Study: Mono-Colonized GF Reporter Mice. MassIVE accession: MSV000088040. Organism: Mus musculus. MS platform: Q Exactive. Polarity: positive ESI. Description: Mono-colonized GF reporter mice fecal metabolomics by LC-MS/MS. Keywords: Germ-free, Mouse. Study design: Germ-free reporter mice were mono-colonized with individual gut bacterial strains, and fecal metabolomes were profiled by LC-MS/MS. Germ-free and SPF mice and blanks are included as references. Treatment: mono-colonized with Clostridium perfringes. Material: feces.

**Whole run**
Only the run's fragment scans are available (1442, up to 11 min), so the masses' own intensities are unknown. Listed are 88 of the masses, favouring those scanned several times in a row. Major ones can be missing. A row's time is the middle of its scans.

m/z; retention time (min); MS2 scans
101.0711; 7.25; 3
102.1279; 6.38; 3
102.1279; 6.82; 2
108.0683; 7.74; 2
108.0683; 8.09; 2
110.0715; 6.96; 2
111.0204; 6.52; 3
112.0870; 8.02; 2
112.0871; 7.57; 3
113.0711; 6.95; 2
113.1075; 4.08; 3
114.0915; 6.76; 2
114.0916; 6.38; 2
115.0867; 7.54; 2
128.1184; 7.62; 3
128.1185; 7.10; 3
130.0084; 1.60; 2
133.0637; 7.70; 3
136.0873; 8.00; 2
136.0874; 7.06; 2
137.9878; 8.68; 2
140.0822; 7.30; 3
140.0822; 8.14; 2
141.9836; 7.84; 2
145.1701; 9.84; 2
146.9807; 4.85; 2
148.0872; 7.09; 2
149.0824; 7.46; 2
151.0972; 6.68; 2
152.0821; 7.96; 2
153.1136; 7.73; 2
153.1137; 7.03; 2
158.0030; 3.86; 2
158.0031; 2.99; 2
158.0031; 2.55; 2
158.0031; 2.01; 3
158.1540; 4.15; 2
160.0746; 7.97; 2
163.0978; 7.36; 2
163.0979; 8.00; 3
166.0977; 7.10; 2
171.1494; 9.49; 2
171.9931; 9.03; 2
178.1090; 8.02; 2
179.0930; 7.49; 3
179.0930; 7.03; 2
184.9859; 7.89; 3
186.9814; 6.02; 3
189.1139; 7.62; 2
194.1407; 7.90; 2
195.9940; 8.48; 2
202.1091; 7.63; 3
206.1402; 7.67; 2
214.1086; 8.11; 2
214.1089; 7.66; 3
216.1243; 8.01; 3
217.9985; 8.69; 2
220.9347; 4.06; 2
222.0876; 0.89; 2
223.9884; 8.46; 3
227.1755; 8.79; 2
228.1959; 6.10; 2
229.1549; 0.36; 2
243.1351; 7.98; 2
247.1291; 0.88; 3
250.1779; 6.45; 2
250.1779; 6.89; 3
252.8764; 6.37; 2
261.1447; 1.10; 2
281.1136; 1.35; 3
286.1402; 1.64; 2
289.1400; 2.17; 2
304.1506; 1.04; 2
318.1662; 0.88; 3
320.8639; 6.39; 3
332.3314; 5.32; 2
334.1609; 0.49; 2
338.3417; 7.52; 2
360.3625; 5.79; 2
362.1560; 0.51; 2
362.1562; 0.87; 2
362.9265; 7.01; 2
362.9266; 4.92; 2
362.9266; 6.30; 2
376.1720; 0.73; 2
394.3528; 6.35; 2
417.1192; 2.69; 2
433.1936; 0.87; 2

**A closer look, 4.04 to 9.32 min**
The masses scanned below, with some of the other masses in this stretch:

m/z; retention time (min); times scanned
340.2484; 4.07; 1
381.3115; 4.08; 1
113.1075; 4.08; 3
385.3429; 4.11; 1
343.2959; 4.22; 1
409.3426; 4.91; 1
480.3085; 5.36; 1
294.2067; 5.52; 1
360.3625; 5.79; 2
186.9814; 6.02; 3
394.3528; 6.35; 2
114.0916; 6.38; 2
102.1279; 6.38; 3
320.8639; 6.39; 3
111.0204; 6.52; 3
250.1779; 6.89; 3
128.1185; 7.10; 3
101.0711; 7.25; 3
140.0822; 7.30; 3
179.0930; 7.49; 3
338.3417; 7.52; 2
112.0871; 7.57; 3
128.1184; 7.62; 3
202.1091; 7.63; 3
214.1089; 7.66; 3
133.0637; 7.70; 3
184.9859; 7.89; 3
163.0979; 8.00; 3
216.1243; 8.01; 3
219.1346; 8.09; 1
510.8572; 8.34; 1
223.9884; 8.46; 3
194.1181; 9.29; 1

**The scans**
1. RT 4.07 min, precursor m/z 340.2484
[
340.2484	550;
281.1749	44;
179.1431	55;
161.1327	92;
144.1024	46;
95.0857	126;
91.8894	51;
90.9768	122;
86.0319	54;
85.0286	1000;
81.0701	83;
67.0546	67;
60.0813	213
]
acylcarnitine; CAR 12:2; C19H33NO4; [M+H]+.
Fragment ions: 60.0813: C3H10N+; 67.0546: C5H7+; 81.0701: C6H9+; 85.0286: C4H5O2+; 95.0857: C7H11+; 144.1024: C7H14NO2+ loss of C12H20O2; 161.1327: C12H17+ loss of C7H17NO4; 179.1431: C12H19O+ loss of C7H15NO3; 281.1749: C16H25O4+ loss of C3H9N; 340.2484: C19H34NO4+ (precursor)

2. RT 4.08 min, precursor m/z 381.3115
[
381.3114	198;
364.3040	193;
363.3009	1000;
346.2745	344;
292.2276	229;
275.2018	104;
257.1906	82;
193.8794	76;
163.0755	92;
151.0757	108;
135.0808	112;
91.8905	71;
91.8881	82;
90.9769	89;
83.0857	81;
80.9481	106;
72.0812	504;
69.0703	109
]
Ion C22H41N2O3+, likely [M+H]+ of C22H40N2O3; structure open.
Fragment ions: 69.0703: C5H9+; 72.0812: C4H10N+; 83.0857: C6H11+; 135.0808: C9H11O+; 151.0757: C9H11O2+; 163.0755: C10H11O2+; 292.2276: C18H30NO2+ loss of C4H11NO; 346.2745: C22H36NO2+ loss of H2O + NH3; 363.3009: C22H39N2O2+ loss of H2O; 381.3114: C22H41N2O3+ (precursor)

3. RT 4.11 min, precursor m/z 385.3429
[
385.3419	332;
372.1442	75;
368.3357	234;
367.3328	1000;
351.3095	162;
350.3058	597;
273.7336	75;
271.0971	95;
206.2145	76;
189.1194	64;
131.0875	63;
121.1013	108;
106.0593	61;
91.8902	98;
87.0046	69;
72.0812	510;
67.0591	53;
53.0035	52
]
Precursor loses H2O to 367.3328, H2O + NH3 to 350.3058. Tentative formulas, best first: C22H45N2O3+, score 0.86. The first would be C22H44N2O3 as [M+H]+. If C22H45N2O3+: assigned ions: 367.3328 C22H43N2O2+, 350.3058 C22H40NO2+, 121.1013 C9H13+, 72.0812 C4H10N+.

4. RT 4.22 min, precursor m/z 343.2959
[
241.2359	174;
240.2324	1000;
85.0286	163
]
Ion formula C19H39N2O3+; adduct and structure open. Likely class: Carboxylic acids and derivatives.
Fragment ions: 85.0286: C4H5O2+; 240.2324: C15H30NO+ loss of C4H9NO2

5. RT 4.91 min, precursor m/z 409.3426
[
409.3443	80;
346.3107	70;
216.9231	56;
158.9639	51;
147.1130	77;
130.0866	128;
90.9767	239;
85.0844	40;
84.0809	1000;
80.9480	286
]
[M+H]+ of FA 18:2 amide of lysine, C24H44N2O3.
Fragment ions: 84.0809: C5H10N+; 130.0866: C6H12NO2+; 147.1130: C6H15N2O2+; 346.3107: C23H40NO+ loss of CH5NO2; 409.3443: C24H45N2O3+ (precursor)

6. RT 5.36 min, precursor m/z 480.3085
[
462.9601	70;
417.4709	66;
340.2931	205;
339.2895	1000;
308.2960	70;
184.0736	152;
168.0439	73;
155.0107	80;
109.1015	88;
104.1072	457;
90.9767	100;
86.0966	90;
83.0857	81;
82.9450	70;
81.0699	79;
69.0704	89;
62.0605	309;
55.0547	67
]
Ion formula C23H47NO7P+; adduct and structure open. Likely class: Glycerophospholipids.
Fragment ions: 55.0547: C4H7+; 62.0605: C2H8NO+; 69.0704: C5H9+; 81.0699: C6H9+; 83.0857: C6H11+; 86.0966: C5H12N+; 104.1072: C5H14NO+; 109.1015: C8H13+; 155.0107: C3H8O5P+; 168.0439: C11H6NO+; 184.0736: C5H15NO4P+; 308.2960: C20H38NO+ loss of C3H9O6P; 339.2895: C21H39O3+ loss of C2H8NO4P

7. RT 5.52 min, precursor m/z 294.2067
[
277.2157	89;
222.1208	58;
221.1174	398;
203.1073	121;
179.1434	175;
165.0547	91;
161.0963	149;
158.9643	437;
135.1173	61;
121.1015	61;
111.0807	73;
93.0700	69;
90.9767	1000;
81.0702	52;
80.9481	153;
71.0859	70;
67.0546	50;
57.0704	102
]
Ion C17H28NO3+, likely [M+NH4]+ of C17H24O3; structure open. Some main peaks are unassigned, so the spectrum may be mixed.

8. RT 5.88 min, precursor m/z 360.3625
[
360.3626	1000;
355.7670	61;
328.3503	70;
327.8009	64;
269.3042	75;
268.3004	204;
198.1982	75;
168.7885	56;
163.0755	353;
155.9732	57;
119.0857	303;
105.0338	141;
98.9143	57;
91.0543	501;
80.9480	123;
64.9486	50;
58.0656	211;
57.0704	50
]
[M]+ of C25H46N: Cetalkonium, CCCCCCCCCCCCCCCC[N+](C)(C)Cc1ccccc1, or an isomer much like it. Likely class: Benzene and substituted derivatives.
Fragment ions: 57.0704: C4H9+; 58.0656: C3H8N+; 91.0543: C7H7+; 119.0857: C9H11+; 268.3004: C18H38N+ loss of C7H8; 360.3626: C25H46N+ (precursor)

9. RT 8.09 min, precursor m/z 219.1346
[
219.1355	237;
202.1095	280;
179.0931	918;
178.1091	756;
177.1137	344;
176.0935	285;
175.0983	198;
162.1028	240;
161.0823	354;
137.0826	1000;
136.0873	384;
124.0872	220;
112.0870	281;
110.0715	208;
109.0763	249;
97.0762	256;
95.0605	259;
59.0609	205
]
Ion formula C10H15N6+; adduct and structure open.
Fragment ions: 59.0609: C2H7N2+ loss of C8H8N4; 95.0605: C5H7N2+ loss of C5H8N4; 97.0762: C5H9N2+ loss of C5H6N4; 109.0763: C6H9N2+ loss of C4H6N4; 110.0715: C5H8N3+ loss of C5H7N3; 112.0870: C5H10N3+ loss of C5H5N3; 124.0872: C6H10N3+ loss of C4H5N3; 136.0873: C7H10N3+ loss of C3H5N3; 137.0826: C6H9N4+ loss of C4H6N2; 161.0823: C8H9N4+ loss of C2H6N2; 162.1028: C9H12N3+ loss of CH3N3; 175.0983: C9H11N4+ loss of CH4N2; 176.0935: C8H10N5+ loss of C2H5N; 178.1091: C8H12N5+ loss of C2H3N; 202.1095: C10H12N5+ loss of NH3; 219.1355: C10H15N6+ (precursor)

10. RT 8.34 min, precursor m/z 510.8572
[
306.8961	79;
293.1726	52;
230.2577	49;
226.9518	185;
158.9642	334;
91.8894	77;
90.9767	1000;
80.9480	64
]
Reads as inorganic or metal-containing ion.

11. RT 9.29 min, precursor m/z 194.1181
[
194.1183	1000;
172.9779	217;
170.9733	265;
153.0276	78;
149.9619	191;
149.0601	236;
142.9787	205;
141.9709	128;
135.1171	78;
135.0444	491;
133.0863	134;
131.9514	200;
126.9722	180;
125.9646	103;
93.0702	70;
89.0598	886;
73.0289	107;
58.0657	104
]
Ion formula C11H16NO2+; adduct and structure open.
Fragment ions: 58.0657: C3H8N+ loss of C8H8O2; 73.0289: C3H5O2+ loss of C8H11N; 93.0702: C7H9+ loss of C4H7NO2; 135.0444: C8H7O2+ loss of C3H9N; 135.1171: C10H15+ loss of CHNO2; 149.0601: C9H9O2+ loss of C2H7N; 194.1183: C11H16NO2+ (precursor)

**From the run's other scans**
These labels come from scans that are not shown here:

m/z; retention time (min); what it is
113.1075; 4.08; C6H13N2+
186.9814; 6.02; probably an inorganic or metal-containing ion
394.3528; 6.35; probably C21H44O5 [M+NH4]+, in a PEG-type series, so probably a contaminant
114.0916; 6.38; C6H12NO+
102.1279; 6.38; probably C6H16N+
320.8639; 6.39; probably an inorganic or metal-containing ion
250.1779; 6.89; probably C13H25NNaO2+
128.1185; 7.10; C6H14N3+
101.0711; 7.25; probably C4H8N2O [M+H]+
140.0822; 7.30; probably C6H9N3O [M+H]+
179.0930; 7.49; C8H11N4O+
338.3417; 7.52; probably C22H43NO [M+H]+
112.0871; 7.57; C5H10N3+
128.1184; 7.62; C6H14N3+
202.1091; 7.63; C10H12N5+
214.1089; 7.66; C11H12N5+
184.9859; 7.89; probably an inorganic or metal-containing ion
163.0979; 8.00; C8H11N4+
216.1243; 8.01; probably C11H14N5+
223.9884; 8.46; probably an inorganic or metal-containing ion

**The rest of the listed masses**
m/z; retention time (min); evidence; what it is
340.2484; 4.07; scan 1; CAR 12:2, C19H33NO4 [M+H]+
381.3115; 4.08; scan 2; probably C22H40N2O3 [M+H]+
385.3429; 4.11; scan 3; unknown
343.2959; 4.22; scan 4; C19H39N2O3+
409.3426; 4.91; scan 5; FA 18:2 amide of lysine, C24H44N2O3 [M+H]+
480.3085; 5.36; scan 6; C23H47NO7P+
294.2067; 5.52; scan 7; probably C17H24O3 [M+NH4]+ (the spectrum may be mixed)
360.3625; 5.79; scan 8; Cetalkonium or an isomer, C25H46N [M]+, usually a lab contaminant
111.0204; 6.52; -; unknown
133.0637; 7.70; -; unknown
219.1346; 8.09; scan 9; C10H15N6+
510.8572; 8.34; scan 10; probably an inorganic or metal-containing ion
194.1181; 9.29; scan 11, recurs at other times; C11H16NO2+ (perhaps background, or a peak's tail)